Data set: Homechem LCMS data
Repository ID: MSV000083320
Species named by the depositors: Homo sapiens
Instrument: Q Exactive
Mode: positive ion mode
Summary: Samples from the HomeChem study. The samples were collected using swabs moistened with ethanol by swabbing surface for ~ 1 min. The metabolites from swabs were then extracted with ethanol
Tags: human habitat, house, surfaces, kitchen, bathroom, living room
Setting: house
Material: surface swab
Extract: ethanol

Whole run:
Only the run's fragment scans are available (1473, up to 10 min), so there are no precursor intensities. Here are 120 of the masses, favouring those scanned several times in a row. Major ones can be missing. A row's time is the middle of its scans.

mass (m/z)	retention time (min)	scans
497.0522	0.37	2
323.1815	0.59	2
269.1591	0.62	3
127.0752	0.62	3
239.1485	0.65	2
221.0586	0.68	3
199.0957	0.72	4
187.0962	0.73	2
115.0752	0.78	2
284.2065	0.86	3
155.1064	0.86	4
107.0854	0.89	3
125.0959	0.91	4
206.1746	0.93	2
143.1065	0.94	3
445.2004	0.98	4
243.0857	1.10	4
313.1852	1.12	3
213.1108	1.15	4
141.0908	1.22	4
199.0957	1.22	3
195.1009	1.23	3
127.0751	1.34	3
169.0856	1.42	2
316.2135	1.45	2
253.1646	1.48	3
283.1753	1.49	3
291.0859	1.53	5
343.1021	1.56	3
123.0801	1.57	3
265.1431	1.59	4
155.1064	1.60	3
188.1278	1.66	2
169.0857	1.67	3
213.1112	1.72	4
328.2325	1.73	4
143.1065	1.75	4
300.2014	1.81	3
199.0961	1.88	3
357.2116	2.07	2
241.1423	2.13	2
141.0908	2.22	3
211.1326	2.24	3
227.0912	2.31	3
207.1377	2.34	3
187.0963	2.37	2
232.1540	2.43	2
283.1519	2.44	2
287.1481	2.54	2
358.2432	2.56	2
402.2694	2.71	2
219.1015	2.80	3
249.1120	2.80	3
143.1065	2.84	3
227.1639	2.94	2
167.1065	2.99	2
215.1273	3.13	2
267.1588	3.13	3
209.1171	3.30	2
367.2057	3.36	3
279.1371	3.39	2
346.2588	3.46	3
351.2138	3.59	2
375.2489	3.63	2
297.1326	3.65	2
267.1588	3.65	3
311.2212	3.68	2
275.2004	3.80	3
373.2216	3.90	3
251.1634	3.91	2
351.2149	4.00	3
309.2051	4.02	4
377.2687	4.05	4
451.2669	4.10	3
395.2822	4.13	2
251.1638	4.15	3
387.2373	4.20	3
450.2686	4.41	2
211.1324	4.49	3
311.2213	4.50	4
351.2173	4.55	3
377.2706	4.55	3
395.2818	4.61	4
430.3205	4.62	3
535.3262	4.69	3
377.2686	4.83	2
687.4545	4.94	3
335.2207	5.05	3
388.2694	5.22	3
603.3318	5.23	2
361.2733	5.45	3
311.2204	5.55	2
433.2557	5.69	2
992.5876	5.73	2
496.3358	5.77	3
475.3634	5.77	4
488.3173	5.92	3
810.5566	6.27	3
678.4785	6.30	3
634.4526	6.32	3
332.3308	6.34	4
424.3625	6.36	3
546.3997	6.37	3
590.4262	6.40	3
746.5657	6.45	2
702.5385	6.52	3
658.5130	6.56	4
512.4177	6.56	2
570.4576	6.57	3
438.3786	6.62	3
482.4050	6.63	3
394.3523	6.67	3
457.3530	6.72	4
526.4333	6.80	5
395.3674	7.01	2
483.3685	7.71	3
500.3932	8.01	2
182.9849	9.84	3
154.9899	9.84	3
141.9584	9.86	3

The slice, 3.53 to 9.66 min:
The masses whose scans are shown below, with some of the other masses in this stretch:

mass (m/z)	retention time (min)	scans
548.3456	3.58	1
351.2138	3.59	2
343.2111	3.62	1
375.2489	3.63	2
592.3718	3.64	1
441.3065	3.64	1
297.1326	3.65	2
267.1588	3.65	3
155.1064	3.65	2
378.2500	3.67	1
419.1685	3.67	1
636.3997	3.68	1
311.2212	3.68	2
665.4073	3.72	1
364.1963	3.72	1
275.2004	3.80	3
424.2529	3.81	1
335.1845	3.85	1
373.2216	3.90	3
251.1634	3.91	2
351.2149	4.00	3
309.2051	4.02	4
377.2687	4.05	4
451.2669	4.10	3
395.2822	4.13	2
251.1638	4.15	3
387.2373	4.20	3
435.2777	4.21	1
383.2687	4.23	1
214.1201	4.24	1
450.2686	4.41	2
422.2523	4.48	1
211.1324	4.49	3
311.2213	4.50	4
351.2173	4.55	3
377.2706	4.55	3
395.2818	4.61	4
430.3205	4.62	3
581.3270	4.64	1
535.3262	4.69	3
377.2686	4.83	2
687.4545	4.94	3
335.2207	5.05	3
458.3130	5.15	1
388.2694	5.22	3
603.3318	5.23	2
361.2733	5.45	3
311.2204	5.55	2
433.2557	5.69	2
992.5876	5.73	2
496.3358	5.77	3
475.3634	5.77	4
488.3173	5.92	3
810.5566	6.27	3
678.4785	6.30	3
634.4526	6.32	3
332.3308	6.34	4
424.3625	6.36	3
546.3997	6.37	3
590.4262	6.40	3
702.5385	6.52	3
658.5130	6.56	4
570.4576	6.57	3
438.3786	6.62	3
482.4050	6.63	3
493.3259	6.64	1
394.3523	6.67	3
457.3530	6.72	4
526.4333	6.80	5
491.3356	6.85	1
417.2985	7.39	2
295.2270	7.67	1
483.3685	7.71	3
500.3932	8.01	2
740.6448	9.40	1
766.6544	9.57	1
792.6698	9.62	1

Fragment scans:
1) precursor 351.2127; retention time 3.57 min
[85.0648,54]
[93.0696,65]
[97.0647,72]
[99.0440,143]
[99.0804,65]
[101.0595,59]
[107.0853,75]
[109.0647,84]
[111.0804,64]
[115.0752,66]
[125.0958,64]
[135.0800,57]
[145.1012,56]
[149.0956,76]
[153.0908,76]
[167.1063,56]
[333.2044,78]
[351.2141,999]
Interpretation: C18H32NaO5+; most likely C18H32O5 as [M+Na]+. No structure assigned. A better scan would help confirm this. (p = 0.71).
Candidates for C18H32O5 [M+Na]+, with the chance of each: 12-(5-ethyloxolan-2-yl)-7,12-dihydroxydodec-9-enoic acid, CCC1CCC(C(O)CC=CCC(O)CCCCCC(=O)O)O1 (0.10); CCC(O)C1CC(O)C(CC=CCCCCCCCC(=O)O)O1 (0.03); not listed (0.87)
Assigned peaks: 351.2141 = C18H32NaO5+ precursor; 333.2044 = C18H30NaO4+ loss of H2O; 167.1063 = C10H15O2+; 153.0908 = C9H13O2+; 149.0956 = C10H13O+; 145.1012 = C11H13+; 135.0800 = C9H11O+; 125.0958 = C8H13O+; 115.0752 = C6H11O2+; 111.0804 = C7H11O+; 109.0647 = C7H9O+; 107.0853 = C8H11+; 101.0595 = C5H9O2+; 99.0804 = C6H11O+; 99.0440 = C5H7O2+; 97.0647 = C6H9O+; 93.0696 = C7H9+; 85.0648 = C5H9O+

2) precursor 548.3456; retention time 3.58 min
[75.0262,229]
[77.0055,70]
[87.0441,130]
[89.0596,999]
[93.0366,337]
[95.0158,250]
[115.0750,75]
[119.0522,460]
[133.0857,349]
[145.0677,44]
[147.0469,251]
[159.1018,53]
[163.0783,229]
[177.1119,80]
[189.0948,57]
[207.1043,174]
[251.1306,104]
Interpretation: Low-mass fragments fit 159.1018 C8H15O3+, 133.0857 C6H13O3+, 115.0750 C6H11O2+, 89.0596 C4H9O2+, 87.0441 C4H7O2+. Often a marker: 133.0857 (polyethylene glycol unit), 89.0596 (polyethylene glycol unit); isomers are possible.

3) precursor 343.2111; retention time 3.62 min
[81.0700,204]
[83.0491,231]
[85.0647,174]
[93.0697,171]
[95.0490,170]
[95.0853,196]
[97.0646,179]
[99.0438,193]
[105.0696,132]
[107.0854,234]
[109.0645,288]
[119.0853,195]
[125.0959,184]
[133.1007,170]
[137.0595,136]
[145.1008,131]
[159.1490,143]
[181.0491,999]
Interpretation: Best ion formula, uncertain: C18H31O6+. (p = 0.81).
Assigned peaks: 181.0491 = C9H9O4+; 145.1008 = C11H13+; 137.0595 = C8H9O2+; 133.1007 = C10H13+; 125.0959 = C8H13O+; 119.0853 = C9H11+; 109.0645 = C7H9O+; 107.0854 = C8H11+; 105.0696 = C8H9+; 99.0438 = C5H7O2+; 97.0646 = C6H9O+; 95.0853 = C7H11+; 95.0490 = C6H7O+; 93.0697 = C7H9+; 85.0647 = C5H9O+; 83.0491 = C5H7O+; 81.0700 = C6H9+

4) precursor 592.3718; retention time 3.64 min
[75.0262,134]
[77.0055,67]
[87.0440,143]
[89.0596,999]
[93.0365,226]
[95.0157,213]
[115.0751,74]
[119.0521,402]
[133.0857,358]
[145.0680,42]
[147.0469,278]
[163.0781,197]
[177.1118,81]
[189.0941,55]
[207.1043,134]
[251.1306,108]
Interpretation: Low-mass fragments fit 133.0857 C6H13O3+, 115.0751 C6H11O2+, 89.0596 C4H9O2+, 87.0440 C4H7O2+. Often a marker: 133.0857 (polyethylene glycol unit), 89.0596 (polyethylene glycol unit); isomers are possible.

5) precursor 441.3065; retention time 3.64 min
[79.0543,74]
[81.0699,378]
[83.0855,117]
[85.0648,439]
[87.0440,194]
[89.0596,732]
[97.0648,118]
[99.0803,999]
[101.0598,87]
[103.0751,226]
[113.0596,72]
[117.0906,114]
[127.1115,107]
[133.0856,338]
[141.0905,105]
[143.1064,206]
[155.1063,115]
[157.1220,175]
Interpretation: Best ion formula, uncertain: C21H45O9+. (p = 0.56).
Assigned peaks: 157.1220 = C9H17O2+; 155.1063 = C9H15O2+; 143.1064 = C8H15O2+; 141.0905 = C8H13O2+; 133.0856 = C6H13O3+; 127.1115 = C8H15O+; 117.0906 = C6H13O2+; 113.0596 = C6H9O2+; 103.0751 = C5H11O2+; 101.0598 = C5H9O2+; 99.0803 = C6H11O+; 97.0648 = C6H9O+; 89.0596 = C4H9O2+; 87.0440 = C4H7O2+; 85.0648 = C5H9O+; 83.0855 = C6H11+; 81.0699 = C6H9+; 79.0543 = C6H7+

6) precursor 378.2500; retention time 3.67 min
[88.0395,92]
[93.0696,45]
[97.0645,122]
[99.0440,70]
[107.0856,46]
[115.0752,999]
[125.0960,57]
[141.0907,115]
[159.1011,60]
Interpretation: C18H36NO7+; most likely C18H32O7 as [M+NH4]+. No structure assigned. A better scan would help confirm this. (p = 0.73).
Assigned peaks: 159.1011 = C8H15O3+; 141.0907 = C8H13O2+; 125.0960 = C8H13O+; 115.0752 = C6H11O2+; 107.0856 = C8H11+; 99.0440 = C5H7O2+; 97.0645 = C6H9O+; 93.0696 = C7H9+

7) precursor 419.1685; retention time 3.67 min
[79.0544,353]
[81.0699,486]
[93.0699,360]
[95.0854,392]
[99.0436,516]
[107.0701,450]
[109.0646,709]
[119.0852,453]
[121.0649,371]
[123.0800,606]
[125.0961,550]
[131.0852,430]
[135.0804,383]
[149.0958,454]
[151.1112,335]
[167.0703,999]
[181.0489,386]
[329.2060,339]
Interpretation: Best ion formula, uncertain: C22H27O8+. (p = 0.57).
Assigned peaks: 181.0489 = C9H9O4+; 167.0703 = C9H11O3+; 151.1112 = C10H15O+; 149.0958 = C10H13O+; 135.0804 = C9H11O+; 131.0852 = C10H11+; 125.0961 = C8H13O+; 123.0800 = C8H11O+; 121.0649 = C8H9O+; 119.0852 = C9H11+; 109.0646 = C7H9O+; 107.0701 = C4H11O3+; 99.0436 = C5H7O2+; 95.0854 = C7H11+; 93.0699 = C7H9+; 81.0699 = C6H9+; 79.0544 = C6H7+

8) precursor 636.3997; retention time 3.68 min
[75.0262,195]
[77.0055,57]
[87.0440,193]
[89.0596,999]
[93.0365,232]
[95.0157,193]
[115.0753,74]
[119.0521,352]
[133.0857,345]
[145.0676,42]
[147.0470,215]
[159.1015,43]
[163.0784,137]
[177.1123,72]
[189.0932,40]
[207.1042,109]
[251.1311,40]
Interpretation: Low-mass fragments fit 133.0857 C6H13O3+, 115.0753 C6H11O2+, 89.0596 C4H9O2+, 87.0440 C4H7O2+. Often a marker: 133.0857 (polyethylene glycol unit), 89.0596 (polyethylene glycol unit); isomers are possible.

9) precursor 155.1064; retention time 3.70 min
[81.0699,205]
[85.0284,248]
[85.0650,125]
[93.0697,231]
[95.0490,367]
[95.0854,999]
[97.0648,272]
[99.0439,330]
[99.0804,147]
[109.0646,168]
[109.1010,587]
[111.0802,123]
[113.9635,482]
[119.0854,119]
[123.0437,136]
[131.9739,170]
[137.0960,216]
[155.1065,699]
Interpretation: C9H15O2+; most likely C9H14O2 as [M+H]+. No structure assigned. (p = 0.84).
Assigned peaks: 155.1065 = C9H15O2+ precursor; 137.0960 = C9H13O+ loss of H2O; 119.0854 = C9H11+ loss of 2 H2O; 111.0802 = C7H11O+ loss of C2H4O; 109.1010 = C8H13+ loss of CH2O2; 109.0646 = C7H9O+ loss of C2H6O; 99.0804 = C6H11O+ loss of C3H4O; 99.0439 = C5H7O2+ loss of C4H8; 97.0648 = C6H9O+ loss of C3H6O; 95.0854 = C7H11+ loss of C2H4O2; 95.0490 = C6H7O+ loss of C3H8O; 93.0697 = C7H9+ loss of C2H6O2; 85.0650 = C5H9O+ loss of C4H6O; 85.0284 = C4H5O2+ loss of C5H10; 81.0699 = C6H9+ loss of C3H6O2

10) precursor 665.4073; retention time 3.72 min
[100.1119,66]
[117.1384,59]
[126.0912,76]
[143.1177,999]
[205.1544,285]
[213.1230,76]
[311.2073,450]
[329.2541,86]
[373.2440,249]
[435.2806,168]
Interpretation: Best ion formula, uncertain: C29H57N6O11+. (p = 0.51).
Assigned peaks: 435.2806 = C19H39N4O7+; 373.2440 = C17H33N4O5+; 329.2541 = C16H33N4O3+; 213.1230 = C10H17N2O3+; 205.1544 = C9H21N2O3+; 143.1177 = C7H15N2O+; 126.0912 = C7H12NO+; 117.1384 = C6H17N2+; 100.1119 = C6H14N+

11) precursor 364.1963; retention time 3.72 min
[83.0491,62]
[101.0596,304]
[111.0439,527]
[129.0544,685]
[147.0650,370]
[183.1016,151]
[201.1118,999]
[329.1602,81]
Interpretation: [M+NH4]+ of C16H26O8; best candidate, uncertain: 6-[4-(5-carboxypentanoyloxy)butoxy]-6-oxohexanoic acid, O=C(O)CCCCC(=O)OCCCCOC(=O)CCCCC(=O)O. (p = 0.63).
Candidates for C16H26O8 [M+NH4]+, with the chance of each: 6-[4-(5-carboxypentanoyloxy)butoxy]-6-oxohexanoic acid, O=C(O)CCCCC(=O)OCCCCOC(=O)CCCCC(=O)O (0.63); 6-[3-(5-carboxypentanoyloxy)butoxy]-6-oxohexanoic acid, CC(CCOC(=O)CCCCC(=O)O)OC(=O)CCCCC(=O)O (0.15); not listed (0.22)
Assigned peaks: 329.1602 = C16H25O7+ loss of H2O + NH3; 201.1118 = C10H17O4+; 183.1016 = C10H15O3+; 147.0650 = C6H11O4+; 129.0544 = C6H9O3+; 111.0439 = C6H7O2+; 101.0596 = C5H9O2+; 83.0491 = C5H7O+

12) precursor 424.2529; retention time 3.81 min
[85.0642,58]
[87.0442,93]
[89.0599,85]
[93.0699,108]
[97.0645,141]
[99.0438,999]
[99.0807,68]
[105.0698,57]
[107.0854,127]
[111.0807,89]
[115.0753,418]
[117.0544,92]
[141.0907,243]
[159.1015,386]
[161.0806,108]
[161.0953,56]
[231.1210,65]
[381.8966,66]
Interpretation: Tentative formulas, best first: C19H38NO9+ 0.83. If right, neutral C19H34O9, [M+NH4]+. If C19H38NO9+: assigned product ions: 161.0953 C11H13O+, 161.0806 C7H13O4+, 159.1015 C8H15O3+, 141.0907 C8H13O2+, 117.0544 C5H9O3+, 115.0753 C6H11O2+, 111.0807 C7H11O+, 107.0854 C8H11+, 105.0698 C8H9+, 99.0807 C6H11O+, 99.0438 C5H7O2+, 97.0645 C6H9O+, 93.0699 C7H9+, 89.0599 C4H9O2+, 87.0442 C4H7O2+, 85.0642 C5H9O+.

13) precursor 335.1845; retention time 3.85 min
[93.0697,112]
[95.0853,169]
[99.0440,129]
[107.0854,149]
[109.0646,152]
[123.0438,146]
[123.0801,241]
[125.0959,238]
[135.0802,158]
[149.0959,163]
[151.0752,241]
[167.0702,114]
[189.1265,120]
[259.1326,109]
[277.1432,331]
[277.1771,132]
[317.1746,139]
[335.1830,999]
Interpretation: The ion is best explained as C19H27O5+.
Assigned peaks: 335.1830 = C19H27O5+ precursor; 317.1746 = C19H25O4+ loss of H2O; 277.1432 = C16H21O4+ loss of C3H6O; 259.1326 = C16H19O3+ loss of C3H8O2; 189.1265 = C13H17O+; 167.0702 = C9H11O3+; 151.0752 = C9H11O2+; 149.0959 = C10H13O+; 135.0802 = C9H11O+; 125.0959 = C8H13O+; 123.0801 = C8H11O+; 123.0438 = C7H7O2+; 109.0646 = C7H9O+; 107.0854 = C8H11+; 99.0440 = C5H7O2+; 95.0853 = C7H11+; 93.0697 = C7H9+

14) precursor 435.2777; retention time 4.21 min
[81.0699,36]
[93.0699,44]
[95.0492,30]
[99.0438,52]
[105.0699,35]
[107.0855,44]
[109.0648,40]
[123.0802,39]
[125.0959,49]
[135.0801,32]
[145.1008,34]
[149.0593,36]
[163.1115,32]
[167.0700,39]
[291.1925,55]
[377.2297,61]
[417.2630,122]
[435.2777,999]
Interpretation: Low-mass fragments fit 163.1115 C11H15O+, 145.1008 C11H13+, 135.0801 C9H11O+, 125.0959 C8H13O+, 123.0802 C8H11O+, 109.0648 C7H9O+, 107.0855 C8H11+, 105.0699 C8H9+, 99.0438 C5H7O2+, 95.0492 C6H7O+, 93.0699 C7H9+, 81.0699 C6H9+.

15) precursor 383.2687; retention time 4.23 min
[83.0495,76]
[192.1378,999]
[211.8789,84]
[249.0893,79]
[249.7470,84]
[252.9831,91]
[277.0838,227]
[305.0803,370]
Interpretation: Best ion formula, uncertain: C24H35N2O2+. (p = 0.84).
Assigned peaks: 192.1378 = C12H18NO+; 83.0495 = C5H7O+

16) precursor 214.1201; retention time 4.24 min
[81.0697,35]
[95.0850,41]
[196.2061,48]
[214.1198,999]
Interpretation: Best ion formula, uncertain: C12H17NNaO+. This ion alone may not settle the call. (p = 0.86).
Assigned peaks: 214.1198 = C12H17NNaO+ precursor; 95.0850 = C7H11+; 81.0697 = C6H9+

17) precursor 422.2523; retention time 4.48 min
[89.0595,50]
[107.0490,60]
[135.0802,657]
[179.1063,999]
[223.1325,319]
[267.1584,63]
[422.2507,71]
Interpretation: C23H36NO6+; most likely C23H32O6 as [M+NH4]+. No structure assigned. (p = 0.99). Class: Benzene and substituted derivatives.
Candidates for C23H32O6 [M+NH4]+, with the chance of each: CC(C)(c1ccc(OCCOCCO)cc1)c1ccc(OCCOCCO)cc1 (0.18); CC(C)(c1ccc(OCCO)cc1)c1ccc(OCCOCCOCCO)cc1 (in silico) (0.18); not listed (0.64)
Assigned peaks: 422.2507 = C23H36NO6+ precursor; 267.1584 = C15H23O4+; 223.1325 = C13H19O3+; 179.1063 = C11H15O2+; 135.0802 = C9H11O+; 107.0490 = C7H7O+

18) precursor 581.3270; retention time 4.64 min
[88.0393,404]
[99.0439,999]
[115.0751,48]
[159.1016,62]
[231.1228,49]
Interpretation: The ion is C26H49N2O12+. This ion alone may not settle the call. (p = 0.92).
Assigned peaks: 231.1228 = C11H19O5+; 159.1016 = C8H15O3+; 115.0751 = C6H11O2+; 99.0439 = C5H7O2+; 88.0393 = C3H6NO2+

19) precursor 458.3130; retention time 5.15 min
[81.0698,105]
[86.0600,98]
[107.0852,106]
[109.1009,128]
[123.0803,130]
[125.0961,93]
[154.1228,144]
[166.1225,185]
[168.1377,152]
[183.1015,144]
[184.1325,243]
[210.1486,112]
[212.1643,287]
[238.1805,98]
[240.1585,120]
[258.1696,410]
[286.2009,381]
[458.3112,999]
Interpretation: Low-mass fragments fit 166.1225 C10H16NO+, 154.1228 C9H16NO+, 125.0961 C8H13O+, 123.0803 C8H11O+, 109.1009 C8H13+, 107.0852 C8H11+, 86.0600 C4H8NO+, 81.0698 C6H9+.

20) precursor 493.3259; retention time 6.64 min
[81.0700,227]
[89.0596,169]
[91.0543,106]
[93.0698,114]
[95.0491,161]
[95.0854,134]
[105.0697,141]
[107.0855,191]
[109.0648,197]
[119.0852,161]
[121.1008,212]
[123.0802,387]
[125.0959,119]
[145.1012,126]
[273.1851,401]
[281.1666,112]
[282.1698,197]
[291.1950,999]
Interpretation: Tentative formulas, best first: C27H45N2O6+ 0.72. If C27H45N2O6+: assigned ions: 291.1950 C18H27O3+, 282.1698 C15H24NO4+, 273.1851 C18H25O2+, 145.1012 C11H13+, 125.0959 C8H13O+, 123.0802 C8H11O+, 121.1008 C9H13+, 119.0852 C9H11+, 109.0648 C7H9O+, 107.0855 C8H11+, 105.0697 C8H9+, 95.0854 C7H11+, 95.0491 C6H7O+, 93.0698 C7H9+, 91.0543 C7H7+, 81.0700 C6H9+.

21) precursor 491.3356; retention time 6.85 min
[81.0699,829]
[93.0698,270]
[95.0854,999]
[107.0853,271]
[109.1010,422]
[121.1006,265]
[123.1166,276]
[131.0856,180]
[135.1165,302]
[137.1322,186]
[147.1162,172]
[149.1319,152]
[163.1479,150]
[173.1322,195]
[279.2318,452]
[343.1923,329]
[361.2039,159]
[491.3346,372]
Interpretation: The ion is best explained as C29H47O6+.
Assigned peaks: 491.3346 = C29H47O6+ precursor; 279.2318 = C18H31O2+; 173.1322 = C13H17+; 163.1479 = C12H19+; 149.1319 = C11H17+; 147.1162 = C11H15+; 137.1322 = C10H17+; 135.1165 = C10H15+; 131.0856 = C10H11+; 123.1166 = C9H15+; 121.1006 = C9H13+; 109.1010 = C8H13+; 107.0853 = C8H11+; 95.0854 = C7H11+; 93.0698 = C7H9+; 81.0699 = C6H9+

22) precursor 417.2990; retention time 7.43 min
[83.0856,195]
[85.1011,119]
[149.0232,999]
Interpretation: C26H41O4+; most likely C26H40O4 as [M+H]+. No structure assigned. (p = 0.78).
Candidates for C26H40O4 [M+H]+, with the chance of each: CCCCCC=CCCOC(=O)c1ccccc1C(=O)OCCCCCCCCC (in silico) (0.13); not listed (0.87)
Assigned peaks: 149.0232 = C8H5O3+; 85.1011 = C6H13+; 83.0856 = C6H11+

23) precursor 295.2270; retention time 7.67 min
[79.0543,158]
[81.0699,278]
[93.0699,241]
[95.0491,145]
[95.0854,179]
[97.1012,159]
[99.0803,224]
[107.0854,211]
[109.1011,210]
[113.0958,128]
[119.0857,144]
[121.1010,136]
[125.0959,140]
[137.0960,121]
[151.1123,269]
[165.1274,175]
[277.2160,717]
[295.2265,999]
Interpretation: C18H31O3+; most likely C18H30O3 as [M+H]+. No structure assigned. (p = 0.94).
Assigned peaks: 295.2265 = C18H31O3+ precursor; 277.2160 = C18H29O2+ loss of H2O; 165.1274 = C11H17O+; 151.1123 = C10H15O+; 137.0960 = C9H13O+; 125.0959 = C8H13O+; 121.1010 = C9H13+; 119.0857 = C9H11+; 113.0958 = C7H13O+; 109.1011 = C8H13+; 107.0854 = C8H11+; 99.0803 = C6H11O+; 97.1012 = C7H13+; 95.0854 = C7H11+; 95.0491 = C6H7O+; 93.0699 = C7H9+; 81.0699 = C6H9+; 79.0543 = C6H7+

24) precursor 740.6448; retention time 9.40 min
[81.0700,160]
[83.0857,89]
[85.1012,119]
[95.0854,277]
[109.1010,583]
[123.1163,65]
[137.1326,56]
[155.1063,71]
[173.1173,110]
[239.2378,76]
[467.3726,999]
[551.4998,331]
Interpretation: Low-mass fragments fit 173.1173 C9H17O3+, 155.1063 C9H15O2+, 137.1326 C10H17+, 123.1163 C9H15+, 109.1010 C8H13+, 95.0854 C7H11+, 85.1012 C6H13+, 83.0857 C6H11+, 81.0700 C6H9+.

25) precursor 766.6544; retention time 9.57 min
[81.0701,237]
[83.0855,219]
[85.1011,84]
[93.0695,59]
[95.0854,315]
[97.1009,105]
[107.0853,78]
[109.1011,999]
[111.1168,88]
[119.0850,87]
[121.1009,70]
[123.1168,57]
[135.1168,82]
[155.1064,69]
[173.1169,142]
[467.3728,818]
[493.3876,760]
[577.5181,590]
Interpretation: Best ion formula, uncertain: C46H88NO7+.
Assigned peaks: 577.5181 = C37H69O4+; 493.3876 = C30H53O5+; 467.3728 = C28H51O5+; 173.1169 = C9H17O3+; 155.1064 = C9H15O2+; 135.1168 = C10H15+; 123.1168 = C9H15+; 121.1009 = C9H13+; 119.0850 = C9H11+; 111.1168 = C8H15+; 109.1011 = C8H13+; 107.0853 = C8H11+; 97.1009 = C7H13+; 95.0854 = C7H11+; 93.0695 = C7H9+; 85.1011 = C6H13+; 83.0855 = C6H11+; 81.0701 = C6H9+

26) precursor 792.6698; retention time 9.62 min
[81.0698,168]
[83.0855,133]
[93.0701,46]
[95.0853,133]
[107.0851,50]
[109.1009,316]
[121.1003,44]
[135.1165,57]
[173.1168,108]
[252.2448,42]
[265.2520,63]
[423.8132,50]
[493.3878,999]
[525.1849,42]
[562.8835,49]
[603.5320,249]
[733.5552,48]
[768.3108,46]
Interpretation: C48H90NO7+; most likely C48H86O7 as [M+NH4]+. No structure assigned. (p = 0.95). Class: Glycerolipids.
Assigned peaks: 603.5320 = C39H71O4+; 493.3878 = C30H53O5+; 265.2520 = C18H33O+; 173.1168 = C9H17O3+; 135.1165 = C10H15+; 121.1003 = C9H13+; 109.1009 = C8H13+; 107.0851 = C8H11+; 95.0853 = C7H11+; 93.0701 = C7H9+; 83.0855 = C6H11+; 81.0698 = C6H9+

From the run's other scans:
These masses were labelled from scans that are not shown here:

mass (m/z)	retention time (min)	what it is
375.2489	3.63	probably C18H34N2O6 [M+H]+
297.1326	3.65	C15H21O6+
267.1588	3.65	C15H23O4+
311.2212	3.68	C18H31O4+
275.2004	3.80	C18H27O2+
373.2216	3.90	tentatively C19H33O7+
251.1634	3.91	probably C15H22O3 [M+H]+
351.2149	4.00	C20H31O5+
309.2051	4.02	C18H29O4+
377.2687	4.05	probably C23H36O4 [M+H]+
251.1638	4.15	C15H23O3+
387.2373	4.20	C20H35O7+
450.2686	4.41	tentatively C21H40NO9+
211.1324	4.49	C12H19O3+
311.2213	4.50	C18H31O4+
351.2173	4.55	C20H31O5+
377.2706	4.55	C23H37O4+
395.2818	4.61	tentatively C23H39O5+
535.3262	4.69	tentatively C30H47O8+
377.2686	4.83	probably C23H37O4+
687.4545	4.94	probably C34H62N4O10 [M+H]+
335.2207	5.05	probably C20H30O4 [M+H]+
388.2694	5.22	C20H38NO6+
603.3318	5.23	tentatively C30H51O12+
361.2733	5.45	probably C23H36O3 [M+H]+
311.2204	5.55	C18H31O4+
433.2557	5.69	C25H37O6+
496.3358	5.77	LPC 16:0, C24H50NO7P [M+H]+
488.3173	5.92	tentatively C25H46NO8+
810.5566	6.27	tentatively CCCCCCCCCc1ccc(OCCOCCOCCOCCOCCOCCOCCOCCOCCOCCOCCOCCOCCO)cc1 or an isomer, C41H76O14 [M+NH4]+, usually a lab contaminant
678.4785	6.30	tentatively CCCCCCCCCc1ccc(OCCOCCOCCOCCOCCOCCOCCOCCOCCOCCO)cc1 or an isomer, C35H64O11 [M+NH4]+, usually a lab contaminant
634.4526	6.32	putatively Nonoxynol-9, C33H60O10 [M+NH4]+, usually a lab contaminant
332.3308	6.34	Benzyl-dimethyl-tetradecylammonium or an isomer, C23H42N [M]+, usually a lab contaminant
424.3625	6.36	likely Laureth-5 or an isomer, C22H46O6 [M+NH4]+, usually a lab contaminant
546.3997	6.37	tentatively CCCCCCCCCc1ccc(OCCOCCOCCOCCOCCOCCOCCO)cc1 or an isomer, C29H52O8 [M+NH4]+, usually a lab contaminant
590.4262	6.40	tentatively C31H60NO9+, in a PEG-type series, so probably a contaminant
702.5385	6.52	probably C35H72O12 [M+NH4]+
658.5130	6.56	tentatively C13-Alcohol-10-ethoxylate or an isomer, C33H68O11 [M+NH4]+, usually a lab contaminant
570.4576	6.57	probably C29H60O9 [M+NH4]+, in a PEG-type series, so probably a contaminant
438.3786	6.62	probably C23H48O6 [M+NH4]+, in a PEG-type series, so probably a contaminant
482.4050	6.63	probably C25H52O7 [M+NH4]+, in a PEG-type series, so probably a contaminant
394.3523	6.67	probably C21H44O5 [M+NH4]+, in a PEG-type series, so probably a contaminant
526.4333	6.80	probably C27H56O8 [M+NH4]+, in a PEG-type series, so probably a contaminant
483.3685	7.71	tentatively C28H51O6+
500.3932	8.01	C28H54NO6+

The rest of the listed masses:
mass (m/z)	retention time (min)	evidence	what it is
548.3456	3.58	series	probably a PEG-type polymer or detergent, in a series with steps of C2H4O
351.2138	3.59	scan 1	probably C18H32O5 [M+Na]+
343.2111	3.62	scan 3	tentatively C18H31O6+
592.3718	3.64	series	probably a PEG-type polymer or detergent, in a series with steps of C2H4O
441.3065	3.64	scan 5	tentatively C21H45O9+
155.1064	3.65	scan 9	probably C9H14O2 [M+H]+
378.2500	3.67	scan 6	probably C18H32O7 [M+NH4]+
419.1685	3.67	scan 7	tentatively C22H27O8+
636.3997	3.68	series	probably a PEG-type polymer or detergent, in a series with steps of C2H4O
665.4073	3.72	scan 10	tentatively C29H57N6O11+
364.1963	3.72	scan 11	tentatively 6-[4-(5-carboxypentanoyloxy)butoxy]-6-oxohexanoic acid, C16H26O8 [M+NH4]+, usually a lab contaminant
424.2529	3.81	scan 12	unassigned
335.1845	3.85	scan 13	C19H27O5+
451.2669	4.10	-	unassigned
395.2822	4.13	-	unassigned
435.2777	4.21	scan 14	unassigned
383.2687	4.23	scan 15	tentatively C24H35N2O2+
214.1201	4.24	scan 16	tentatively C12H17NNaO+
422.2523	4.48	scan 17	probably C23H32O6 [M+NH4]+
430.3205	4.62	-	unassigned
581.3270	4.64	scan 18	probably C26H49N2O12+
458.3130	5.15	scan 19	unassigned
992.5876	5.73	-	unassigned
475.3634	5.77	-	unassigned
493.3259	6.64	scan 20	unassigned
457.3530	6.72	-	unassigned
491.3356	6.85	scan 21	C29H47O6+
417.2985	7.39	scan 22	probably C26H40O4 [M+H]+
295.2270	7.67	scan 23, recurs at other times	probably C18H30O3 [M+H]+ (perhaps background, or a peak's tail)
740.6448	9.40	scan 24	unassigned
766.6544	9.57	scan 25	tentatively C46H88NO7+
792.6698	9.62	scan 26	probably C48H86O7 [M+NH4]+